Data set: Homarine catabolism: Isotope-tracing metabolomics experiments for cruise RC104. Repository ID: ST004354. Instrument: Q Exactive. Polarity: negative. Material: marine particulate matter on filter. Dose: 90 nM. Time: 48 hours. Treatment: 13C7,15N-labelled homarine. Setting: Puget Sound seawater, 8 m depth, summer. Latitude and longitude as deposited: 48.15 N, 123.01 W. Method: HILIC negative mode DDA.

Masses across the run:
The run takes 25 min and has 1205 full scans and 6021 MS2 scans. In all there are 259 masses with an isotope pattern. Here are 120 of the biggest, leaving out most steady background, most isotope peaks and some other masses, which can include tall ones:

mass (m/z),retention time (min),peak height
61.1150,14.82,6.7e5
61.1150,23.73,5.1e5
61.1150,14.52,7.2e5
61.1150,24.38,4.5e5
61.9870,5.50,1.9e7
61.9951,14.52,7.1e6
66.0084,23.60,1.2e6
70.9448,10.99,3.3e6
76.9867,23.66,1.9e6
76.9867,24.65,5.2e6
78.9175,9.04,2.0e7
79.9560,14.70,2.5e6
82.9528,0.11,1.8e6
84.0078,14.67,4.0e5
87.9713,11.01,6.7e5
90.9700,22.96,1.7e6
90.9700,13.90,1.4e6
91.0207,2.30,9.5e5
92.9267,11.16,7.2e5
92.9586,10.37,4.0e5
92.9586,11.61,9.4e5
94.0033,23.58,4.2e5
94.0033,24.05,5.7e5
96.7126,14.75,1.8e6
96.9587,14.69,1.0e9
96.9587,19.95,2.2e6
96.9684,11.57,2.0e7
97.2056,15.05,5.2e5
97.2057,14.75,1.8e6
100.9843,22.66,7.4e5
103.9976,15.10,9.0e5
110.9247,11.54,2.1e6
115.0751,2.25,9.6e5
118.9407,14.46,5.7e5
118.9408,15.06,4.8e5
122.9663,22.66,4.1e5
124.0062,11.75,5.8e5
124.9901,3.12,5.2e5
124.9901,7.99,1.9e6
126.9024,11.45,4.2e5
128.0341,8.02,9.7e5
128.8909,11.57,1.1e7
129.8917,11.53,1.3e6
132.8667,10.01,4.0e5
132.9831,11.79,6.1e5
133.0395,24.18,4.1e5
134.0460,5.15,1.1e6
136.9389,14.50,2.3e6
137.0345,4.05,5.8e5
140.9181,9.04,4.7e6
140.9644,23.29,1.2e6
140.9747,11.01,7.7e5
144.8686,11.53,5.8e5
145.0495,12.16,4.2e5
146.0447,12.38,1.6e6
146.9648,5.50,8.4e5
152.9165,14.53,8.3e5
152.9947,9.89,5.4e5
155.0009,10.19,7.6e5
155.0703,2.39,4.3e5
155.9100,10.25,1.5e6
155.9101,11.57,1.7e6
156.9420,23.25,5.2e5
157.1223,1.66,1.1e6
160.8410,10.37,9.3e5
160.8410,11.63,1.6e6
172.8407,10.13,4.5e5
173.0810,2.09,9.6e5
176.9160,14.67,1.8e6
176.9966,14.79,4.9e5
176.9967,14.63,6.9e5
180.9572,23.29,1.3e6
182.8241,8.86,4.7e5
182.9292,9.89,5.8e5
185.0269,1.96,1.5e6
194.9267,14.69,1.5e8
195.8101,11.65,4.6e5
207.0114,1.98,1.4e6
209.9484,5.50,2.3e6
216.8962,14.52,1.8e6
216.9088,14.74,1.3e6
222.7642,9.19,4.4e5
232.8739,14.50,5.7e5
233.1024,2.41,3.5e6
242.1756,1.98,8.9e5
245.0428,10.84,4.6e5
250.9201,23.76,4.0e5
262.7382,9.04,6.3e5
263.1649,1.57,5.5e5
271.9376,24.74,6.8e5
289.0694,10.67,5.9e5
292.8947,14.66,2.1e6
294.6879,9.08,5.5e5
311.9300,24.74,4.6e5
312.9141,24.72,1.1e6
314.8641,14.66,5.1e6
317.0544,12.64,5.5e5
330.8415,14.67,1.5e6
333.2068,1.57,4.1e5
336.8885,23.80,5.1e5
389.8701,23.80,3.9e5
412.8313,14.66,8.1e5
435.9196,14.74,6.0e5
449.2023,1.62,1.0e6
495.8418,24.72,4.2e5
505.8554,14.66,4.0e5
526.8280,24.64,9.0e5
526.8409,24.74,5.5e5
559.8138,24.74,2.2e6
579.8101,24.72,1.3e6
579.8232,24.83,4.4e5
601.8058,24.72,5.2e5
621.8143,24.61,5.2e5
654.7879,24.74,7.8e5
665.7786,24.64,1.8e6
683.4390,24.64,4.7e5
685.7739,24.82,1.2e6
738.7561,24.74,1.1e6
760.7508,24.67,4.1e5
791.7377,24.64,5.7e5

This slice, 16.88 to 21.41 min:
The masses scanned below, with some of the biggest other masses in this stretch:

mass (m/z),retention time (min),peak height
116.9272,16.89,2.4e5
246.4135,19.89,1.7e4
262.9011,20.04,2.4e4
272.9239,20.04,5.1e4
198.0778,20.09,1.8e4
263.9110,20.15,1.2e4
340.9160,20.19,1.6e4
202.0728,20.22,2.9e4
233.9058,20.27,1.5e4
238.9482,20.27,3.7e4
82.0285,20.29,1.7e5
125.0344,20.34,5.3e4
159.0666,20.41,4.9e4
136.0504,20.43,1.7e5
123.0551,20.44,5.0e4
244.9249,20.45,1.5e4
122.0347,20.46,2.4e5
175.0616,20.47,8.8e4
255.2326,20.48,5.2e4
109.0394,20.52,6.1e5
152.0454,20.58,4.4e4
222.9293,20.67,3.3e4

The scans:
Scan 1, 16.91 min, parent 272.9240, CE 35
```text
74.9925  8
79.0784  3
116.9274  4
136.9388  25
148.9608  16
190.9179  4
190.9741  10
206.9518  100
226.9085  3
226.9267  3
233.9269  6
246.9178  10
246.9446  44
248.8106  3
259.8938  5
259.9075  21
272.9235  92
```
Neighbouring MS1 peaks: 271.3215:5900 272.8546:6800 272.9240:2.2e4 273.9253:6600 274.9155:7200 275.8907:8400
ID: Likely inorganic or metal-containing ion. Estimated probability 0.80.

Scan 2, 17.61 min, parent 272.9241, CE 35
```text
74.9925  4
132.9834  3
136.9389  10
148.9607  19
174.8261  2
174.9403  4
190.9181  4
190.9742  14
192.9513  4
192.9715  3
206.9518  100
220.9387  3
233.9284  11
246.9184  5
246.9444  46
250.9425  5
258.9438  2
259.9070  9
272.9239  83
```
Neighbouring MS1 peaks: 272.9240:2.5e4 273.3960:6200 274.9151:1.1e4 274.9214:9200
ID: Likely inorganic or metal-containing ion. Estimated probability 0.80.

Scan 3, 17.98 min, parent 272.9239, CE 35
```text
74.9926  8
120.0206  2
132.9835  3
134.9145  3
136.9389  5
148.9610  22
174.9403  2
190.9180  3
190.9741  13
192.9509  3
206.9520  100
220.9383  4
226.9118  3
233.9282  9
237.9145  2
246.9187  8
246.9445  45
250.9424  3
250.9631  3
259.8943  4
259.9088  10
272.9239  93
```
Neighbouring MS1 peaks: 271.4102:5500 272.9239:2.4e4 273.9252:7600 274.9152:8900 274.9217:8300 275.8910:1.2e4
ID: Likely inorganic or metal-containing ion. Estimated probability 0.80.

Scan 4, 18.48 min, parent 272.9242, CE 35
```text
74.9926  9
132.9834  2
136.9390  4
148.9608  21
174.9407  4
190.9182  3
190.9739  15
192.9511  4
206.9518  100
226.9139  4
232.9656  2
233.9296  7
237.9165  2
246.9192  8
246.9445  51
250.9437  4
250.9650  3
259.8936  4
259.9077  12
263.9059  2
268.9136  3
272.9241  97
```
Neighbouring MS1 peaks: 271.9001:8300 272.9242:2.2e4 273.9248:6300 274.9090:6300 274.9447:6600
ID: Likely inorganic or metal-containing ion. Estimated probability 0.80.

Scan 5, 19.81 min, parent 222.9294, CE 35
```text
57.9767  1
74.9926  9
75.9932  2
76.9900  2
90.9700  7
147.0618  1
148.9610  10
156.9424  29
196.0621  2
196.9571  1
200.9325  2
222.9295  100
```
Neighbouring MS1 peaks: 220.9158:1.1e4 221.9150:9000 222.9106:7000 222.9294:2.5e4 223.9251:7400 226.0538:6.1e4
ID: Likely inorganic or metal-containing ion. Estimated probability 0.80.

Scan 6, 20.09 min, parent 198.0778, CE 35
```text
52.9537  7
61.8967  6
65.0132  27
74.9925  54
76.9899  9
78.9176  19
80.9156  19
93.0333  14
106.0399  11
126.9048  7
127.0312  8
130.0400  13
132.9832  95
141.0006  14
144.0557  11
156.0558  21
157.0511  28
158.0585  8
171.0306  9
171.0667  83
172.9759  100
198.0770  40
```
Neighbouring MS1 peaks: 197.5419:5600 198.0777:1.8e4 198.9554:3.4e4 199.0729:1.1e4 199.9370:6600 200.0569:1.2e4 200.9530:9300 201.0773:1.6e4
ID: Mass differences fit HCN to 171.0667. Low-mass fragments fit 157.0511 C7H9O4-.

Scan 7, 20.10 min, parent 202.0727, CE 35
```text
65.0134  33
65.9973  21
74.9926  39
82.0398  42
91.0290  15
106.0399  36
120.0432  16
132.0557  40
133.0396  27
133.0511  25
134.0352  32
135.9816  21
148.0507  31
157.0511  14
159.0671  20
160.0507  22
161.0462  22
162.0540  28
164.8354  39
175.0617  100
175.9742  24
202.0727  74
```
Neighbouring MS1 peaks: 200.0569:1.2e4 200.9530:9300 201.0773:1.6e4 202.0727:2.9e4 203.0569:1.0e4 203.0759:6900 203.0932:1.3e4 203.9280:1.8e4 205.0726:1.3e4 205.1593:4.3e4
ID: Composition C9H8N5O-; not identified further. A better scan would help confirm this.

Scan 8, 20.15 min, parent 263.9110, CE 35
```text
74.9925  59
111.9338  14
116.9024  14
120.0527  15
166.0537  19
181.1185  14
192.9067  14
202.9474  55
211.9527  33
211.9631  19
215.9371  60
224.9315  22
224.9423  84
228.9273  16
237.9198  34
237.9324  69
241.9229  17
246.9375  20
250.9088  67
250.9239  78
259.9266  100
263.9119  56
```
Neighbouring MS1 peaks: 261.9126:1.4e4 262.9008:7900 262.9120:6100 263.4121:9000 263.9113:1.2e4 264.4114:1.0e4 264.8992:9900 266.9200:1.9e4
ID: Likely inorganic or metal-containing ion. Estimated probability 0.80.

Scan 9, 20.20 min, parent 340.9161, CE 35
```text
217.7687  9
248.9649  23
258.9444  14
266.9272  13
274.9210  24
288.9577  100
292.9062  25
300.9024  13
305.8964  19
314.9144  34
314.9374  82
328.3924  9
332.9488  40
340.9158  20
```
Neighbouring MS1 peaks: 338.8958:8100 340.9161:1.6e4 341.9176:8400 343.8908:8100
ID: Likely inorganic or metal-containing ion. Estimated probability 0.80.

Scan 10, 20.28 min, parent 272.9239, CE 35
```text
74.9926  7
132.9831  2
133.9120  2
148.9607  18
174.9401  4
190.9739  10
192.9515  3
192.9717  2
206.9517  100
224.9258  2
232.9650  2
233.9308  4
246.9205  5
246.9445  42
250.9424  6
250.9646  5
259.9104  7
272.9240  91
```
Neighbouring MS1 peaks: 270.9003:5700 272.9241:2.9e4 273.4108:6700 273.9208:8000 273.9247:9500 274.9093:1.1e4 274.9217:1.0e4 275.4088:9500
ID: Likely inorganic or metal-containing ion. Estimated probability 0.80.

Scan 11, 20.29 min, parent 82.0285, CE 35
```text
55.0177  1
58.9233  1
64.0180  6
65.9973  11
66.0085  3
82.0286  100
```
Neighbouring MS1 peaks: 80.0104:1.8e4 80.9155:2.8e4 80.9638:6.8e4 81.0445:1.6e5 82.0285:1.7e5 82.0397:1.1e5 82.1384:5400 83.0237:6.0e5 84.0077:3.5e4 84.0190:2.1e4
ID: Mass differences fit H2O to 64.0180, HCN to 55.0177.

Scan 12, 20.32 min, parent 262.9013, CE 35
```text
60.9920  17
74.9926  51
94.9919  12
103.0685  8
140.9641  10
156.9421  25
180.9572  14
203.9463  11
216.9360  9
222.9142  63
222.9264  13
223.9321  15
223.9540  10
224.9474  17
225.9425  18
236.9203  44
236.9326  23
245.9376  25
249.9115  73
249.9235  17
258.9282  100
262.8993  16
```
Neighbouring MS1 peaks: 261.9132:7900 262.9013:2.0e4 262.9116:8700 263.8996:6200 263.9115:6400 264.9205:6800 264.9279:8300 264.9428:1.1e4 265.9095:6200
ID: Likely inorganic or metal-containing ion. Estimated probability 0.80.

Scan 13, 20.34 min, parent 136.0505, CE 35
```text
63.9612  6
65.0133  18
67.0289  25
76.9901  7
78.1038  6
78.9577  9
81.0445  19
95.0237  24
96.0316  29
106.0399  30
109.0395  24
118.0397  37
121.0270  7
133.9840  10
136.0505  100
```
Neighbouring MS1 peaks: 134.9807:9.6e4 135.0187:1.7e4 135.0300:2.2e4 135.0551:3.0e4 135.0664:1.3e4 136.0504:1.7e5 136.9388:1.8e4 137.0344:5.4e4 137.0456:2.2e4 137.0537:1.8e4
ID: Mass differences fit H2O to 118.0397, HCN to 109.0395, CH2O to 106.0399.

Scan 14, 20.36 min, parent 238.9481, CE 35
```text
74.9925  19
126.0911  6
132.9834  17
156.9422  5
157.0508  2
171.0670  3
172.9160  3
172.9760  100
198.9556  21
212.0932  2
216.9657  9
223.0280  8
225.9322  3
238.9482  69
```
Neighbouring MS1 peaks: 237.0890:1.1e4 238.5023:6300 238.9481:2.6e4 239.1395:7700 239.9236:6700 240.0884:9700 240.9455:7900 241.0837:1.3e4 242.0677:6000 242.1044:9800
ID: Likely inorganic or metal-containing ion. Estimated probability 0.80.

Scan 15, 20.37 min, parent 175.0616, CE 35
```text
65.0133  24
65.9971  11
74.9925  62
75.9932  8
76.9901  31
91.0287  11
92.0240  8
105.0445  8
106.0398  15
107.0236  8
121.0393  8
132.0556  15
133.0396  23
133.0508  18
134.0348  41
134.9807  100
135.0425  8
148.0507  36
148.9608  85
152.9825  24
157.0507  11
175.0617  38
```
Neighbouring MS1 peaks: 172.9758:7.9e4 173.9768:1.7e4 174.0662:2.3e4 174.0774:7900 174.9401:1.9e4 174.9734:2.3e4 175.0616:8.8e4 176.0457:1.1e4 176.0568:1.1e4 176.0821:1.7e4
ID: Best ion formula, uncertain: C7H11O5-. Some main peaks are unassigned, so the spectrum may be mixed.

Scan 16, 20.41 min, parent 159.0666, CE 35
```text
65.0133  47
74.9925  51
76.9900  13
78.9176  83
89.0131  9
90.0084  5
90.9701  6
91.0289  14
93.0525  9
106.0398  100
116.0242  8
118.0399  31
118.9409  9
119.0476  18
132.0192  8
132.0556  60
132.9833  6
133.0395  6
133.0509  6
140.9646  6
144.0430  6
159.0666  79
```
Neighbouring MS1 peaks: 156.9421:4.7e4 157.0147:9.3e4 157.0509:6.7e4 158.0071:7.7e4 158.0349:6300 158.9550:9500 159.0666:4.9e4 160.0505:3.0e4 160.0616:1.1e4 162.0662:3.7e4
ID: Best ion formula, uncertain: C8H7N4-. The call may need more than this one scan.

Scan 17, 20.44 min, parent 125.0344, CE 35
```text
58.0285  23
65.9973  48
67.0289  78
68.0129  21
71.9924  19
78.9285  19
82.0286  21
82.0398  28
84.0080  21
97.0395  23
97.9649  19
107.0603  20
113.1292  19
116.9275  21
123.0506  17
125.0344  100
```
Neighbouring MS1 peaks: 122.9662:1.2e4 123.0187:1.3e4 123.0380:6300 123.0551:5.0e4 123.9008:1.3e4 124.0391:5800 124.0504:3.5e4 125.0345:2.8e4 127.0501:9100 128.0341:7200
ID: Mass differences fit CO to 97.0395, HNCO to 82.0286.

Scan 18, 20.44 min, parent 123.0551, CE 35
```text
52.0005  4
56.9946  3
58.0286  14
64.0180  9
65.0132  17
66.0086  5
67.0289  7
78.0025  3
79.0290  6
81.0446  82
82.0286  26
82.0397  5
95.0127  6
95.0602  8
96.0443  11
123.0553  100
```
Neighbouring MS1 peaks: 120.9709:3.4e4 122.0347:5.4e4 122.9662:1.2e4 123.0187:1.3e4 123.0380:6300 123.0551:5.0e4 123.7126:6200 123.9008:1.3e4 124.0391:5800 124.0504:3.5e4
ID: Mass differences fit HCN to 96.0443, C2H2O to 81.0446.

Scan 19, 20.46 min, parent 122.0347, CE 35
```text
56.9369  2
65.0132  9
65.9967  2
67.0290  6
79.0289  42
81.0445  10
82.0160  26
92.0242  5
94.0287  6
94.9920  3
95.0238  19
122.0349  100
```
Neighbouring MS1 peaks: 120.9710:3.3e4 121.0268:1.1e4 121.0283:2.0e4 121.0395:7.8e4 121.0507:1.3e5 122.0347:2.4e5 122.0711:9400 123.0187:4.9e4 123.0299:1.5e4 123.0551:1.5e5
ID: Mass differences fit HCN to 95.0238, CH2O to 92.0242, HNCO to 79.0289.

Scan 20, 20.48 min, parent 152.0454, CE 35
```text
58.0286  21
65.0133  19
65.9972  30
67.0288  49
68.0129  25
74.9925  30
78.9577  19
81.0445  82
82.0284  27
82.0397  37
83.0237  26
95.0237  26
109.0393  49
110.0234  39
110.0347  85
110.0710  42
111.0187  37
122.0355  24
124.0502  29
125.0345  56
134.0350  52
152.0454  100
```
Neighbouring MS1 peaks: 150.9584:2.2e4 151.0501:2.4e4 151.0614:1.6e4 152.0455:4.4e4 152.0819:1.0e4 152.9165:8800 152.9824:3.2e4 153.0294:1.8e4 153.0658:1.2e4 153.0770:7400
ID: Mass differences fit H2O to 134.0350, HCN to 125.0345, C2H2O to 110.0347, HNCO to 109.0393.

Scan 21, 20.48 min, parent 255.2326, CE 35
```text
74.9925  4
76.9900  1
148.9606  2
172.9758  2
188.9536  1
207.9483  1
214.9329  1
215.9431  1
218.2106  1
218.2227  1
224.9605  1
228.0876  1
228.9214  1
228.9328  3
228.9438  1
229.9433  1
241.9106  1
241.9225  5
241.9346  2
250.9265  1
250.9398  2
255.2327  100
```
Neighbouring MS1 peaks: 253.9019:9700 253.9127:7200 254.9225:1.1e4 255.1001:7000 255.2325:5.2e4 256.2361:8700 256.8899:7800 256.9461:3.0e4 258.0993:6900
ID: Best ion formula, uncertain: C16H31O2-.

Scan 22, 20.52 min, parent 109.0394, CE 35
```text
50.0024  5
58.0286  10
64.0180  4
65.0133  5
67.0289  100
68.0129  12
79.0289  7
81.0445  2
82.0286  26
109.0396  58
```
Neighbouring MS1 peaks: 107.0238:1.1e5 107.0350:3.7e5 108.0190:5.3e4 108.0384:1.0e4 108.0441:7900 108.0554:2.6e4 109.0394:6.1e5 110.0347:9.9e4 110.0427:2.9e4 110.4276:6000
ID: Mass differences fit HCN to 82.0286, C2H2O to 67.0289.

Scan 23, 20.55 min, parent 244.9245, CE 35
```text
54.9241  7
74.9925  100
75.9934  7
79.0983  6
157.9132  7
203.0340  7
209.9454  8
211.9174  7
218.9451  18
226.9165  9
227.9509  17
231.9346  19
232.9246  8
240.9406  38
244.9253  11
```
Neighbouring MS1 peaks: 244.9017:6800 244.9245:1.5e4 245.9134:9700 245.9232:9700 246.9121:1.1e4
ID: Likely inorganic or metal-containing ion. Estimated probability 0.80.

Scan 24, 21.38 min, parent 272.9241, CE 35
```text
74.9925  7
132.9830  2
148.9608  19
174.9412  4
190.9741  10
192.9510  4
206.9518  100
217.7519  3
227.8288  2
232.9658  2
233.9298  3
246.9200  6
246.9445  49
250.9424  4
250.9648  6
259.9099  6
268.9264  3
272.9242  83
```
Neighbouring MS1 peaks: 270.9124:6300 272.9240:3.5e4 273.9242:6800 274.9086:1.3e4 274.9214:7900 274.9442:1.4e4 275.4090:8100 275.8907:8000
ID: Likely inorganic or metal-containing ion. Estimated probability 0.80.

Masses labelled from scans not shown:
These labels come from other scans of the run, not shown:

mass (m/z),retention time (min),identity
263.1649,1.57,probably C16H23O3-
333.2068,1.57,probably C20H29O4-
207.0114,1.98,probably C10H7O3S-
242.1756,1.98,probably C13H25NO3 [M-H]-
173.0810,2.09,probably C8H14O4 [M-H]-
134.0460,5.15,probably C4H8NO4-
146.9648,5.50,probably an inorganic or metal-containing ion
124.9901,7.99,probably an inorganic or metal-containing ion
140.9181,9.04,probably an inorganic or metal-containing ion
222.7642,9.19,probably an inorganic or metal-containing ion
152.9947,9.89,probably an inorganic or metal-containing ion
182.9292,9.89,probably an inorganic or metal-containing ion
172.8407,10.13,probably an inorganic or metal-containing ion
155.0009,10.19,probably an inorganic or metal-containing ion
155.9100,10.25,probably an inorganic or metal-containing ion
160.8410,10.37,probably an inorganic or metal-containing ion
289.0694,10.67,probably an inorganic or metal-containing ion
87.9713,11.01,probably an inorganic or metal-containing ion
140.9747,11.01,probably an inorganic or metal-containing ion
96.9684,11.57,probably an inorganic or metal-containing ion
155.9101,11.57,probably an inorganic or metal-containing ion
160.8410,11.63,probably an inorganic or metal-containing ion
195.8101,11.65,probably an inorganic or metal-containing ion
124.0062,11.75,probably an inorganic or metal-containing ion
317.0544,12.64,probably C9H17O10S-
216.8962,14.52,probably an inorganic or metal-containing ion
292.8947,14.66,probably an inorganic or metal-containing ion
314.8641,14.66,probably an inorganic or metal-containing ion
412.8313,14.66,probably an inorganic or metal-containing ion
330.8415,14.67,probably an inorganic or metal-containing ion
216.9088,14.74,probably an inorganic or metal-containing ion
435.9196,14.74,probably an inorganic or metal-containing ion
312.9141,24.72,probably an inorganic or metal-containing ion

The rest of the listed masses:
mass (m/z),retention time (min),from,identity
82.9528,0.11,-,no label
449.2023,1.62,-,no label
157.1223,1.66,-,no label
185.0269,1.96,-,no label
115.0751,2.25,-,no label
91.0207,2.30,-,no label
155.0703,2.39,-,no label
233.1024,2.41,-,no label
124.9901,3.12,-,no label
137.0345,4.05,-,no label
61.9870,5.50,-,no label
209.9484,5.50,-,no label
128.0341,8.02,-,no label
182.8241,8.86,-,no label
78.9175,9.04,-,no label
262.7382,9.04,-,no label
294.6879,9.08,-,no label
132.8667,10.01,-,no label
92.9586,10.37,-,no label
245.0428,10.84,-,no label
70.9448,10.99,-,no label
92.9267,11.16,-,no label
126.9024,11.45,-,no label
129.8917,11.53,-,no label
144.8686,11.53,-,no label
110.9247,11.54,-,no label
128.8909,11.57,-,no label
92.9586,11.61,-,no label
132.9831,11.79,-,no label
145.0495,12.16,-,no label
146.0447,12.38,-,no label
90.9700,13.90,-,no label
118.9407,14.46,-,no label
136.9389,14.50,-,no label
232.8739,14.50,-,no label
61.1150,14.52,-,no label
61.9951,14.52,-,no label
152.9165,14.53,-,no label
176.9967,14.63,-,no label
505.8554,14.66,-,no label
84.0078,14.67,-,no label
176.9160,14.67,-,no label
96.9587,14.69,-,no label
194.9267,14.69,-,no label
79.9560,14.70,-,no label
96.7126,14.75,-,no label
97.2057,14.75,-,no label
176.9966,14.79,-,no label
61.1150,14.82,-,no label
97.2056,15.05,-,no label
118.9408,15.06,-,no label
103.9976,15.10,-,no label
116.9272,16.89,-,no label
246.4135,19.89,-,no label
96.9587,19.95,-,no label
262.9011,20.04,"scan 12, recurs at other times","probably an inorganic or metal-containing ion (perhaps background, or a peak's tail)"
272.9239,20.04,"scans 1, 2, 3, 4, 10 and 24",probably an inorganic or metal-containing ion
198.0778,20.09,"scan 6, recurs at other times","no label (perhaps background, or a peak's tail)"
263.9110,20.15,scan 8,probably an inorganic or metal-containing ion
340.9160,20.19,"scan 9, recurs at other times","probably an inorganic or metal-containing ion (perhaps background, or a peak's tail)"
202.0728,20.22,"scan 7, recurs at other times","probably C9H8N5O- (perhaps background, or a peak's tail)"
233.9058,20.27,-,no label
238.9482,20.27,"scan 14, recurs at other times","probably an inorganic or metal-containing ion (perhaps background, or a peak's tail)"
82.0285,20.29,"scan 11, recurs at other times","no label (perhaps background, or a peak's tail)"
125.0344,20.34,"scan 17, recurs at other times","no label (perhaps background, or a peak's tail)"
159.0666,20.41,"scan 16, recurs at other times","tentatively C8H7N4- (perhaps background, or a peak's tail)"
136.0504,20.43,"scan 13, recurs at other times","no label (perhaps background, or a peak's tail)"
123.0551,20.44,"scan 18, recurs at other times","no label (perhaps background, or a peak's tail)"
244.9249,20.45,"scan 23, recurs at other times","probably an inorganic or metal-containing ion (perhaps background, or a peak's tail)"
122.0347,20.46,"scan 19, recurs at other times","no label (perhaps background, or a peak's tail)"
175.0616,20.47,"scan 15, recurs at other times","tentatively C7H11O5- (the spectrum may be mixed) (perhaps background, or a peak's tail)"
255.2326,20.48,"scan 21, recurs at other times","tentatively C16H31O2- (perhaps background, or a peak's tail)"
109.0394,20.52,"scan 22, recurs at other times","no label (perhaps background, or a peak's tail)"
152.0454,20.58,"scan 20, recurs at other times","no label (perhaps background, or a peak's tail)"
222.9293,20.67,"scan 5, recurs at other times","probably an inorganic or metal-containing ion (perhaps background, or a peak's tail)"
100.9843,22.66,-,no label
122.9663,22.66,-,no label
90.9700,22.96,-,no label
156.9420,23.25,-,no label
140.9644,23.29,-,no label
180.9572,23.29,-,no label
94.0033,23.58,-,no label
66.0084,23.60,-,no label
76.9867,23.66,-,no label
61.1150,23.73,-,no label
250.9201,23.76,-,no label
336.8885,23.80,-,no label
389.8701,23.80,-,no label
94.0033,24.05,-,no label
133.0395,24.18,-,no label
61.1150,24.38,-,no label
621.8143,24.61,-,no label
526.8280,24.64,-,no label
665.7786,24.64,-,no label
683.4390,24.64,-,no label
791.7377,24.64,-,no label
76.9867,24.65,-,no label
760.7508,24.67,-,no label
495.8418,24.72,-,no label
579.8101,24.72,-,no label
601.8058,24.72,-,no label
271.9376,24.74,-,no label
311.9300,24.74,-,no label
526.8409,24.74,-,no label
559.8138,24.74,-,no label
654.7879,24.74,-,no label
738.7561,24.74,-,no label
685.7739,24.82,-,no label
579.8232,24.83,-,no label